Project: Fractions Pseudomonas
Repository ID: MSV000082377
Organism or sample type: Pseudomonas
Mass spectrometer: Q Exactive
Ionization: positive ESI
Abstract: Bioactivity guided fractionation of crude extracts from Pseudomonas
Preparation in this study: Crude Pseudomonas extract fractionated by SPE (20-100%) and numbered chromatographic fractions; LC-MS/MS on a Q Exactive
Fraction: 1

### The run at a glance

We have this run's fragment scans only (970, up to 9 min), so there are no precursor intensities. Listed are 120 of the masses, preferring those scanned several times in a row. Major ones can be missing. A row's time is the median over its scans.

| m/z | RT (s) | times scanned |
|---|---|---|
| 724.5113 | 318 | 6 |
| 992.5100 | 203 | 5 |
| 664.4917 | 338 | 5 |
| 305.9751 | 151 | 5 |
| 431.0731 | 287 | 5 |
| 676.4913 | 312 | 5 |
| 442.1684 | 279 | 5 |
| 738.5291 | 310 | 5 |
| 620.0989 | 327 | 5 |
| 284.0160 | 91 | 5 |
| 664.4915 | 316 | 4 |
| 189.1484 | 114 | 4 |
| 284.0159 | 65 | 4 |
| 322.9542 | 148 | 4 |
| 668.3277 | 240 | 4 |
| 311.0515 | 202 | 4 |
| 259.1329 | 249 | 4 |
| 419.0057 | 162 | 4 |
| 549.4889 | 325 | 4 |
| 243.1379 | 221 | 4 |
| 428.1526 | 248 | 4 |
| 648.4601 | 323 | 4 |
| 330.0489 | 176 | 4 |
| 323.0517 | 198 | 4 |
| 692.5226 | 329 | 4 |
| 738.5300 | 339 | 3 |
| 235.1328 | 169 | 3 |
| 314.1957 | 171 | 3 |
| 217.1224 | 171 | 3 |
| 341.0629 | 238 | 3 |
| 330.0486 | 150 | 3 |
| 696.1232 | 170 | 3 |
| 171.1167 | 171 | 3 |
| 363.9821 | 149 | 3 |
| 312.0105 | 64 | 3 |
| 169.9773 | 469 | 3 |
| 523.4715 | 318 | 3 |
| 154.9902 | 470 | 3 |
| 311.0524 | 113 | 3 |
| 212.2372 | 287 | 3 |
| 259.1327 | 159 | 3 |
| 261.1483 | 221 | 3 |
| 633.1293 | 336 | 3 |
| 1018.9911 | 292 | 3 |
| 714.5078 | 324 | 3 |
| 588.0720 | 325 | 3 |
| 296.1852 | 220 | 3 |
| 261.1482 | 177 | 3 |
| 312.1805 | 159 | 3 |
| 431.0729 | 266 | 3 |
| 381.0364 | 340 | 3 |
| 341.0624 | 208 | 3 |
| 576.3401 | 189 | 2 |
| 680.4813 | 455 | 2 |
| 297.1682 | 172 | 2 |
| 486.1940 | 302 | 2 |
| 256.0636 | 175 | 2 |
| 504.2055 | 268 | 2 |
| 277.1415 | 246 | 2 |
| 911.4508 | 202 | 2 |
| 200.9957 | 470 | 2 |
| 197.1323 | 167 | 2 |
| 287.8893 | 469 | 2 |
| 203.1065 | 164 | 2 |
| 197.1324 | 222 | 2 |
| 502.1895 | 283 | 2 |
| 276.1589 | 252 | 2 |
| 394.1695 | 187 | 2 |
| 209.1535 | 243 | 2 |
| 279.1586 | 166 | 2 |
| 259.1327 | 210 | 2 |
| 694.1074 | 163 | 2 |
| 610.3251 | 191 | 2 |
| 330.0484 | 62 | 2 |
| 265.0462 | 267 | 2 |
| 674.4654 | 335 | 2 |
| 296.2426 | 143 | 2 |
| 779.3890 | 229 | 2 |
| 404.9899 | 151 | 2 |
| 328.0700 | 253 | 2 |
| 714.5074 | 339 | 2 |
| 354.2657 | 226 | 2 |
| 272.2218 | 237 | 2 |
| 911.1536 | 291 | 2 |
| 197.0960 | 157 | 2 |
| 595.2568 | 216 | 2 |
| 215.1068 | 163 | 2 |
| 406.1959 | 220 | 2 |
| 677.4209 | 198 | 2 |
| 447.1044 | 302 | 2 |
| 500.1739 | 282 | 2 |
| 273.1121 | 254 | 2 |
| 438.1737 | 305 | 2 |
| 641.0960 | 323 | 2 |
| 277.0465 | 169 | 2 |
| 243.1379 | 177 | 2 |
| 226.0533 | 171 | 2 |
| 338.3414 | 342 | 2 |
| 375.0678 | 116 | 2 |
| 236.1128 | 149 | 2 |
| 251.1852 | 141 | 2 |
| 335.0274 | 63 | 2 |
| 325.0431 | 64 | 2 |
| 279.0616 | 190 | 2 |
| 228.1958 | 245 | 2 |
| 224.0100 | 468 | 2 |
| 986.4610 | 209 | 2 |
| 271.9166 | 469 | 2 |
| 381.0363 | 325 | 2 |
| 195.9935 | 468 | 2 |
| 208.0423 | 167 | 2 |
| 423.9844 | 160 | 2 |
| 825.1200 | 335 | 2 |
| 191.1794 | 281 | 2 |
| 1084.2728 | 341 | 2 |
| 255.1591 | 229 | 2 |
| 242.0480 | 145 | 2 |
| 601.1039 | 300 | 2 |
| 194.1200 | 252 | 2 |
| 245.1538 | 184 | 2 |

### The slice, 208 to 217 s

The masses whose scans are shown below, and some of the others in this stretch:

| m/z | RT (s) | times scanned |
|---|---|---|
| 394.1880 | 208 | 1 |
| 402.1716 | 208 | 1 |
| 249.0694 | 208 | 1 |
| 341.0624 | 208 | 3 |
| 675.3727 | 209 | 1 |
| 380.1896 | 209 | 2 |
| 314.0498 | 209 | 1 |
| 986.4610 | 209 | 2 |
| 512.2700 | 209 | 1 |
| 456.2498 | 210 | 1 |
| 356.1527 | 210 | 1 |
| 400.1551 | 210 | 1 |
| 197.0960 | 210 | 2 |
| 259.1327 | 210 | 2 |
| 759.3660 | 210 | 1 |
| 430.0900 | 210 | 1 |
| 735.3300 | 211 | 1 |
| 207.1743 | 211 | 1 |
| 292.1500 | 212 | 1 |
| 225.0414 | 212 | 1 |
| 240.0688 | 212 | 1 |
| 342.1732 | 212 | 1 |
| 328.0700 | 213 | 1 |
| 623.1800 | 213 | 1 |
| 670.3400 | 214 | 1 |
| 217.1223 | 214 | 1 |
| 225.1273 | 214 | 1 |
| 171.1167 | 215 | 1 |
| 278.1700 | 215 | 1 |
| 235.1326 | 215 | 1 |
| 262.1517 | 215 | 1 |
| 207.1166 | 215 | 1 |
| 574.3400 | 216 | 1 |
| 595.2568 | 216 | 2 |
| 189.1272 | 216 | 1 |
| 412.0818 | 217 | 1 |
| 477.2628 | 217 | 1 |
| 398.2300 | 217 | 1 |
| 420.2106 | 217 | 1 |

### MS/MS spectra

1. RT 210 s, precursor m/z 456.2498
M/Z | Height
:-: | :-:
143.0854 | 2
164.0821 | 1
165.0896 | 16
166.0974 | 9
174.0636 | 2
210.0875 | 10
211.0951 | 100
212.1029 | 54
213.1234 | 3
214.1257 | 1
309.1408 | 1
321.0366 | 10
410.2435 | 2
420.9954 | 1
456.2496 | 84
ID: Tentative composition C25H34N3O5+. (p = 0.67).
Fragment ions: 456.2496 = C25H34N3O5+ (precursor); 212.1029 = C9H14N3O3+; 211.0951 = C9H13N3O3+•; 210.0875 = C9H12N3O3+; 166.0974 = C8H12N3O+; 165.0896 = C8H11N3O+•

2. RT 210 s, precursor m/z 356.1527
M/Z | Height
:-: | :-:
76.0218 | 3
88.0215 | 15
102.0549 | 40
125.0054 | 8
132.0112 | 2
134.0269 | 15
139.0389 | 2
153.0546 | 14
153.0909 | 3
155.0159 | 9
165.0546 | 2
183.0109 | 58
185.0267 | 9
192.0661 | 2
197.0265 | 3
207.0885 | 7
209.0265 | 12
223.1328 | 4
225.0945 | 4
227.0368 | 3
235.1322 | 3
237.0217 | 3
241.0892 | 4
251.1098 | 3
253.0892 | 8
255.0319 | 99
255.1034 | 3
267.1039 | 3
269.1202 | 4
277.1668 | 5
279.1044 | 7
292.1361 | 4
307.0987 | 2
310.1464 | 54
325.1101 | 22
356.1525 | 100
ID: Composition C17H26NO5S+; not identified further. (p = 0.99). Likely class: Carboxylic acids and derivatives.
Fragment ions: 356.1525 = C17H26NO5S+ (precursor); 325.1101 = C16H21O5S+ (CH5N lost); 310.1464 = C16H24NO3S+ (CH2O2 lost); 292.1361 = C16H22NO2S+ (CH2O2 + H2O lost); 279.1044 = C15H19O3S+ (C2H7NO2 lost); 269.1202 = C14H21O3S+ (C3H5NO2 lost); 255.0319 = C11H11O5S+; 253.0892 = C13H17O3S+; 223.1328 = C13H19O3+; 209.0265 = C10H9O3S+; 185.0267 = C8H9O3S+; 183.0109 = C8H7O3S+; 155.0159 = C7H7O2S+; 153.0546 = C8H9O3+; 134.0269 = C4H8NO2S+; 125.0054 = C6H5OS+; 102.0549 = C4H8NO2+; 88.0215 = C3H6NS+

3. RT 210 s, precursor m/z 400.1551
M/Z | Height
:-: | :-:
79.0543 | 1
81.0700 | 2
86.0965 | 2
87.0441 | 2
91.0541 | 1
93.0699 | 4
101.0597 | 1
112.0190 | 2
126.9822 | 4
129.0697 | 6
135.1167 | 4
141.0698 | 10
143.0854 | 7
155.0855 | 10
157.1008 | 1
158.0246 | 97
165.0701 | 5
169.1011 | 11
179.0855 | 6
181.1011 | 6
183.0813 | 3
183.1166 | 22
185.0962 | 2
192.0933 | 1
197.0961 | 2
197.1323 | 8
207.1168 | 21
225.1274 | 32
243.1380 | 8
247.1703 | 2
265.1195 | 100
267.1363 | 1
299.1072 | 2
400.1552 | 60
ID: Tentative composition C20H27NNaO4S+. Another ion of the same compound would help confirm this. (p = 0.67).
Fragment ions: 400.1552 = C20H27NNaO4S+ (precursor); 265.1195 = C16H18NaO2+; 197.1323 = C15H17+; 183.1166 = C14H15+; 158.0246 = C4H9NNaO2S+; 143.0854 = C11H11+; 141.0698 = C11H9+; 135.1167 = C10H15+; 129.0697 = C10H9+; 126.9822 = C3H4NaO2S+

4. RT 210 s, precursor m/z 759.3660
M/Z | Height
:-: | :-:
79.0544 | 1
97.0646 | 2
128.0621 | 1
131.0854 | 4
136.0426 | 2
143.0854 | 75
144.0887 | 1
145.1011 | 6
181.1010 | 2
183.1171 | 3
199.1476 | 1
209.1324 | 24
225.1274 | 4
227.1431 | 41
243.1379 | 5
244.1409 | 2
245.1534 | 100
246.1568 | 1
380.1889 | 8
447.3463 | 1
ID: Fragments with one fitting formula: 145.1011 C11H13+, 143.0854 C11H11+.

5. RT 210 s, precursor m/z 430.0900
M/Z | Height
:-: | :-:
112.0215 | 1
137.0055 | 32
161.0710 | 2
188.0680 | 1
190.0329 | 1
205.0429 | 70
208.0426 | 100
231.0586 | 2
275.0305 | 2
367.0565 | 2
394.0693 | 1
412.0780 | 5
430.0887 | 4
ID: Ion C20H20N3O4S2+, likely [M+H]+ of C20H19N3O4S2; structure open. (p = 0.91).
Fragment ions: 430.0887 = C20H20N3O4S2+ (precursor); 412.0780 = C20H18N3O3S2+ (H2O lost); 208.0426 = C10H10NO2S+; 205.0429 = C10H9N2OS+; 137.0055 = C7H5OS+

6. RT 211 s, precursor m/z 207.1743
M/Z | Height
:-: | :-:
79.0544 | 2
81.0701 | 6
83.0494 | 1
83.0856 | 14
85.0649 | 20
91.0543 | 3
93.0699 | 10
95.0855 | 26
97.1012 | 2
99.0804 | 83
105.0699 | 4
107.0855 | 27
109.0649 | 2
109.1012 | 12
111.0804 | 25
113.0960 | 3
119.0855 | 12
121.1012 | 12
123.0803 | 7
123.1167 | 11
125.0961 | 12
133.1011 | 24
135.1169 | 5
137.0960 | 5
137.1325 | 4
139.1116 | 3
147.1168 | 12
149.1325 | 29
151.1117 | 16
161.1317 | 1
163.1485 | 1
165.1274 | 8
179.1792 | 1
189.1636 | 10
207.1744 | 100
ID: Ion C14H23O+, likely [M+H]+ of C14H22O; structure open. (p = 0.74).
Fragment ions: 207.1744 = C14H23O+ (precursor); 189.1636 = C14H21+ (H2O lost); 165.1274 = C11H17O+ (C3H6 lost); 151.1117 = C10H15O+ (C4H8 lost); 149.1325 = C11H17+ (C3H6O lost); 147.1168 = C11H15+ (C3H8O lost); 137.1325 = C10H17+ (C4H6O lost); 137.0960 = C9H13O+ (C5H10 lost); 135.1169 = C10H15+ (C4H8O lost); 133.1011 = C10H13+ (C4H10O lost); 125.0961 = C8H13O+ (C6H10 lost); 123.1167 = C9H15+ (C5H8O lost); 123.0803 = C8H11O+ (C6H12 lost); 121.1012 = C9H13+ (C5H10O lost); 119.0855 = C9H11+ (C5H12O lost); 111.0804 = C7H11O+ (C7H12 lost); 109.1012 = C8H13+ (C6H10O lost); 107.0855 = C8H11+; 105.0699 = C8H9+; 99.0804 = C6H11O+; 95.0855 = C7H11+; 93.0699 = C7H9+; 85.0649 = C5H9O+; 83.0856 = C6H11+; 81.0701 = C6H9+

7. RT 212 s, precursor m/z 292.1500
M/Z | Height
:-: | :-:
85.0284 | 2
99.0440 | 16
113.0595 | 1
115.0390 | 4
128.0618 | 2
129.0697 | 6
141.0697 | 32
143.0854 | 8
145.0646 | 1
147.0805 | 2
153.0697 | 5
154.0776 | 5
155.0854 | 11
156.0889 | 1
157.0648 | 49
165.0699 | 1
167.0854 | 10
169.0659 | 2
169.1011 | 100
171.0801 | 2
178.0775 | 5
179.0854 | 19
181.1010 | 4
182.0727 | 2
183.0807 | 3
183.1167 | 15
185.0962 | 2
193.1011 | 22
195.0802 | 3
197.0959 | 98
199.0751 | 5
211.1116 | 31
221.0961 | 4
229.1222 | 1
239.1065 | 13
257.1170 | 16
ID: Reads as calcium adduct ion (CaC11H28N2O2S+). (p = 0.56)

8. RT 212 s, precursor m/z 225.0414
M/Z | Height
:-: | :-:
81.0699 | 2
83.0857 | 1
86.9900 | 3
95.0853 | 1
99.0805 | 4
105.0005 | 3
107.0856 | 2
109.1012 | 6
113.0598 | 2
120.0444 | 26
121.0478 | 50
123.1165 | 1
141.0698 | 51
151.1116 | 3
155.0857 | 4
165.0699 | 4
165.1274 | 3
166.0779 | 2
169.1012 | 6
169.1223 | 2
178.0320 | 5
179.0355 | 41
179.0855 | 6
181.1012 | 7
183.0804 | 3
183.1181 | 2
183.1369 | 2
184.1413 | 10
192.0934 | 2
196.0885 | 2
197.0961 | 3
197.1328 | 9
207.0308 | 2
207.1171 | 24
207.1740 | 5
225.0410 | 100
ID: Tentative composition C10H10NO3S+. What was isolated is the M+1 isotope of that ion.

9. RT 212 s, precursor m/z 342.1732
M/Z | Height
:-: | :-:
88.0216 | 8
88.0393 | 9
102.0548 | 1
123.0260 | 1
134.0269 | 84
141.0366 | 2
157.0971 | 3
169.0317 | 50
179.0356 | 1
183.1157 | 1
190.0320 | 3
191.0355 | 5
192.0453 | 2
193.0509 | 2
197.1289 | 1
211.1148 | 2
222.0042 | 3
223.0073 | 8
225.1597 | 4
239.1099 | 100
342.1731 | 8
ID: Tentative composition C17H28NO4S+. (p = 0.51).
Fragment ions: 342.1731 = C17H28NO4S+ (precursor); 239.1099 = C13H19O2S+; 169.0317 = C8H9O2S+; 134.0269 = C4H8NO2S+; 88.0393 = C3H6NO2+; 88.0216 = C3H6NS+

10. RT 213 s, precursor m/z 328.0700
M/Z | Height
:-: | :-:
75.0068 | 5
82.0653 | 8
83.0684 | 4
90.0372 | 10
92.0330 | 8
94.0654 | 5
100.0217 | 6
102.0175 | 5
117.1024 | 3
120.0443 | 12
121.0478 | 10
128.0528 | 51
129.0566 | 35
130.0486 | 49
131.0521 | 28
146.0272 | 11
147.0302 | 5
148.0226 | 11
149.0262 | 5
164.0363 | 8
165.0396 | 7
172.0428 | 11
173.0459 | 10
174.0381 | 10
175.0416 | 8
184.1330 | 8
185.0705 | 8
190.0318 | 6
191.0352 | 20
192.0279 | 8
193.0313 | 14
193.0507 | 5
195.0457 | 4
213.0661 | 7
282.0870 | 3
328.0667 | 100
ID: Fragments with one fitting formula: 117.1024 C5H13N2O+, 94.0654 C6H8N+, 82.0653 C5H8N+.

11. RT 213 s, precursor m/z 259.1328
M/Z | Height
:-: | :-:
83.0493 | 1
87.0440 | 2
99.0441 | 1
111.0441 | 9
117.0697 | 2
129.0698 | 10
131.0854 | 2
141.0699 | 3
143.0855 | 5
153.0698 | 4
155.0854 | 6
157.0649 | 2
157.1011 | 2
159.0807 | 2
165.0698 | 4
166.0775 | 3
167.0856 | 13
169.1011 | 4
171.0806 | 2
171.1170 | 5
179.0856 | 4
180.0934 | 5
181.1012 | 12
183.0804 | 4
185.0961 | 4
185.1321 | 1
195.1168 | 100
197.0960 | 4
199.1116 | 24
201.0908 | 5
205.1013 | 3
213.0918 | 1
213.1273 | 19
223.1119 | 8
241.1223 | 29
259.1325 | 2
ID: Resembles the [M+H-H2O]+ spectrum of 4-hydroxy-6-(hydroxymethyl)-10-methyl-3-methylidene-3a,4,5,8,9,11a-hexahydrocyclodeca[b]furan-2-one (C=C1C(=O)OC2C=C(C)CCC=C(CO)CC(O)C12, m/z 247.1329); the precursor differs by +C. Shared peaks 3, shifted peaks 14. That gives C16H19O3+. The formula is firmer than the structure.
Fragment ions: 259.1325 = C16H19O3+ (precursor); 241.1223 = C16H17O2+ (H2O lost); 223.1119 = C16H15O+ (2 H2O lost); 213.1273 = C15H17O+ (CH2O2 lost); 205.1013 = C16H13+ (3 H2O lost); 195.1168 = C15H15+ (CH2O2 + H2O lost); 185.1321 = C14H17+ (C2H2O3 lost); 181.1012 = C14H13+ (C2H6O3 lost); 171.1170 = C13H15+ (C3H4O3 lost); 169.1011 = C13H13+ (C3H6O3 lost); 167.0856 = C13H11+ (C3H8O3 lost); 157.1011 = C12H13+; 155.0854 = C12H11+; 153.0698 = C12H9+; 143.0855 = C11H11+; 141.0699 = C11H9+; 131.0854 = C10H11+; 129.0698 = C10H9+; 117.0697 = C9H9+

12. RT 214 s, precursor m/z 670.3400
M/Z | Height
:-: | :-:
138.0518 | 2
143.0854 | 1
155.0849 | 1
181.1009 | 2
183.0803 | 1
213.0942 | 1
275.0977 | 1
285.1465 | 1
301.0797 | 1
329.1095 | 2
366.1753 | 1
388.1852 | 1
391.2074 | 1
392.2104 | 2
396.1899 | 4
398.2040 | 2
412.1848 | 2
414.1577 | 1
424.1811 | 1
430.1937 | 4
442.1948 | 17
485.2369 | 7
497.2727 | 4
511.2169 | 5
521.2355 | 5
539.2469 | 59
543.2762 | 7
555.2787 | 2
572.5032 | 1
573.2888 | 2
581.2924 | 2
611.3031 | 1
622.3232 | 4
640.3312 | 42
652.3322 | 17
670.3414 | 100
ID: Losses from the precursor: CH2O to 640.3312.

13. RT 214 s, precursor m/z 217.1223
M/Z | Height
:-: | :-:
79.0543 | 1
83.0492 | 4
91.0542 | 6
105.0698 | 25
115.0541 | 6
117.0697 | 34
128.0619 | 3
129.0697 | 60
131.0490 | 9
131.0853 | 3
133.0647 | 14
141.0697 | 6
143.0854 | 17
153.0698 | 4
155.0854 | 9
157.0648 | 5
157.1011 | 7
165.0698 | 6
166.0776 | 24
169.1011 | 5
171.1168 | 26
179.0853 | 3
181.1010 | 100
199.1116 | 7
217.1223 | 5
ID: Composition C14H17O2+; not identified further. (p = 1.00).
Fragment ions: 217.1223 = C14H17O2+ (precursor); 199.1116 = C14H15O+ (H2O lost); 181.1010 = C14H13+ (2 H2O lost); 171.1168 = C13H15+ (CH2O2 lost); 169.1011 = C13H13+ (CH4O2 lost); 166.0776 = C13H10+•; 165.0698 = C13H9+; 157.1011 = C12H13+ (C2H4O2 lost); 157.0648 = C11H9O+ (C3H8O lost); 155.0854 = C12H11+ (C2H6O2 lost); 143.0854 = C11H11+ (C3H6O2 lost); 141.0697 = C11H9+ (C3H8O2 lost); 133.0647 = C9H9O+ (C5H8O lost); 131.0490 = C9H7O+ (C5H10O lost); 129.0697 = C10H9+ (C4H8O2 lost); 117.0697 = C9H9+; 115.0541 = C9H7+; 105.0698 = C8H9+; 91.0542 = C7H7+

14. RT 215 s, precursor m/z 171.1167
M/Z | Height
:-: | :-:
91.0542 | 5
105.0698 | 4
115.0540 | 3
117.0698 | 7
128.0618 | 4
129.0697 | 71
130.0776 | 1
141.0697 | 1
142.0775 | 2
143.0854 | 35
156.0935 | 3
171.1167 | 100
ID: Composition C13H15+; not identified further. (p = 0.99).
Fragment ions: 171.1167 = C13H15+ (precursor); 143.0854 = C11H11+ (C2H4 lost); 129.0697 = C10H9+ (C3H6 lost); 117.0698 = C9H9+ (C4H6 lost); 105.0698 = C8H9+ (C5H6 lost); 91.0542 = C7H7+ (C6H8 lost)

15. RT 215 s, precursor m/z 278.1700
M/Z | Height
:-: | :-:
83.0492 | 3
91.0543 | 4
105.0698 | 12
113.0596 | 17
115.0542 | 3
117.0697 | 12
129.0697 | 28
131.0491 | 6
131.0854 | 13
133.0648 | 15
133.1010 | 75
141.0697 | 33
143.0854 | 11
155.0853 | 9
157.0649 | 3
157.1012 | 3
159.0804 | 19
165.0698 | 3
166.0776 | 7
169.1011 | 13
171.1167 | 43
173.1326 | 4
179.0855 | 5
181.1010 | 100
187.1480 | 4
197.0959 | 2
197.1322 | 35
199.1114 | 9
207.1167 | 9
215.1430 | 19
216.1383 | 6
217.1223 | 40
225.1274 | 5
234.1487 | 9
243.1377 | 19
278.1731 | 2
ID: Fragments with one fitting formula: 171.1167 C13H15+, 143.0854 C11H11+, 133.1010 C10H13+, 131.0854 C10H11+, 129.0697 C10H9+, 117.0697 C9H9+, 113.0596 C6H9O2+, 105.0698 C8H9+.

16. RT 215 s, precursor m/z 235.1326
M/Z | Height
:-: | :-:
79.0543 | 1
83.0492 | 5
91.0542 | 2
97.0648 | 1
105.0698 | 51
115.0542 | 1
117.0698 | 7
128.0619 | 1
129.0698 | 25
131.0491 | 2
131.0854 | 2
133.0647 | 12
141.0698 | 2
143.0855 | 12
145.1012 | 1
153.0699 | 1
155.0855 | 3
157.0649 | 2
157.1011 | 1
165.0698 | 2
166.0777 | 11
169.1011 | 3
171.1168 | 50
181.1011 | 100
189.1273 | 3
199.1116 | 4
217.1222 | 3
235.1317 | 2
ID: Composition C14H19O3+; not identified further. (p = 1.00).
Fragment ions: 235.1317 = C14H19O3+ (precursor); 199.1116 = C14H15O+ (2 H2O lost); 181.1011 = C14H13+ (3 H2O lost); 171.1168 = C13H15+ (CH2O2 + H2O lost); 166.0777 = C13H10+•; 143.0855 = C11H11+ (C3H8O3 lost); 133.0647 = C9H9O+; 129.0698 = C10H9+; 117.0698 = C9H9+; 105.0698 = C8H9+; 83.0492 = C5H7O+

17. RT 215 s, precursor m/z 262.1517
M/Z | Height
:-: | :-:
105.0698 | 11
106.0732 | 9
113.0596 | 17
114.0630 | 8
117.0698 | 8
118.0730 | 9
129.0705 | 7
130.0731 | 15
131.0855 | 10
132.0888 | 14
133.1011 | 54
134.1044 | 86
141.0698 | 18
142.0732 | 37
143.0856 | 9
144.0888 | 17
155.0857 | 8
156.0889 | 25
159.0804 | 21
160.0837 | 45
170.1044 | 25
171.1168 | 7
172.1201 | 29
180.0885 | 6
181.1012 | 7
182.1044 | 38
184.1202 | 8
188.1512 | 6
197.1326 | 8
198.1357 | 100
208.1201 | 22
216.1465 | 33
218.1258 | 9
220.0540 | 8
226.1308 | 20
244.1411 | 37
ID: Tentative composition C16H21O3+. What was isolated is the M+1 isotope of that ion.

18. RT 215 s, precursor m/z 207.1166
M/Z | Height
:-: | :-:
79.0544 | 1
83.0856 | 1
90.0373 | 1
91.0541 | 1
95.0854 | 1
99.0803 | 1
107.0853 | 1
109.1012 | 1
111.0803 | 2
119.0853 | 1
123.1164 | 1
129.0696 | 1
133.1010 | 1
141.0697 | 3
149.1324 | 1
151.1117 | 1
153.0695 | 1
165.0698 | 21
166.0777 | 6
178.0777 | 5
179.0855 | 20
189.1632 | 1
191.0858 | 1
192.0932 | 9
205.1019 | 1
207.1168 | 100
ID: Composition C16H15+; not identified further. (p = 1.00).
Fragment ions: 207.1168 = C16H15+ (precursor); 192.0932 = C15H12+•; 191.0858 = C15H11+ (CH4 lost); 179.0855 = C14H11+ (C2H4 lost); 178.0777 = C14H10+•; 166.0777 = C13H10+•; 165.0698 = C13H9+ (C3H6 lost); 141.0697 = C11H9+ (C5H6 lost); 79.0544 = C6H7+

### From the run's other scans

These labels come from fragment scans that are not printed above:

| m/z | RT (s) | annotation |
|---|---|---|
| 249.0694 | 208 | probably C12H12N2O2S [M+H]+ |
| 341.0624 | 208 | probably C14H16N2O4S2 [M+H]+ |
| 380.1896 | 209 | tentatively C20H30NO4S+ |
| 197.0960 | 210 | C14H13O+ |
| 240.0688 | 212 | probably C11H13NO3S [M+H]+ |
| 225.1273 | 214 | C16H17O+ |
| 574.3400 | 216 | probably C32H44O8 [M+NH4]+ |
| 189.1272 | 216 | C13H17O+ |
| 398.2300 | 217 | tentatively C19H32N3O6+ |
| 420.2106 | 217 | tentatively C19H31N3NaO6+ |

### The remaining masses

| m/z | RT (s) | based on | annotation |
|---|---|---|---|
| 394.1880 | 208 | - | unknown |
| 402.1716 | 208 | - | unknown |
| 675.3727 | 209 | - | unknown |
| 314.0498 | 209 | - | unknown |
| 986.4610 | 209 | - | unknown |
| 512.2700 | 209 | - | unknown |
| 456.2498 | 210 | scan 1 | tentatively C25H34N3O5+ |
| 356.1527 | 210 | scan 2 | C17H26NO5S+ |
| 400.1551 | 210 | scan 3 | tentatively C20H27NNaO4S+ |
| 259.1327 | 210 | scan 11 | C16H19O3+ |
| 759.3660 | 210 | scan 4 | unknown |
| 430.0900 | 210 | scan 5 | probably C20H19N3O4S2 [M+H]+ |
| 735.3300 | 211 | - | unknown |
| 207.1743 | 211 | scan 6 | probably C14H22O [M+H]+ |
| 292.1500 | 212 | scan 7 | probably a calcium adduct ion |
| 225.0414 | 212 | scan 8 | perhaps an isotope peak of C10H10NO3S+ |
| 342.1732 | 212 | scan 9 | tentatively C17H28NO4S+ |
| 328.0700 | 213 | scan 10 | unknown |
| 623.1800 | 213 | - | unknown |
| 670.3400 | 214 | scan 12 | unknown |
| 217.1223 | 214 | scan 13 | C14H17O2+ |
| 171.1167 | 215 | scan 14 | C13H15+ |
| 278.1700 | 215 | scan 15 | unknown |
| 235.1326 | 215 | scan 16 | C14H19O3+ |
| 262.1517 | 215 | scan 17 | perhaps an isotope peak of C16H21O3+ |
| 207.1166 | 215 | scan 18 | C16H15+ |
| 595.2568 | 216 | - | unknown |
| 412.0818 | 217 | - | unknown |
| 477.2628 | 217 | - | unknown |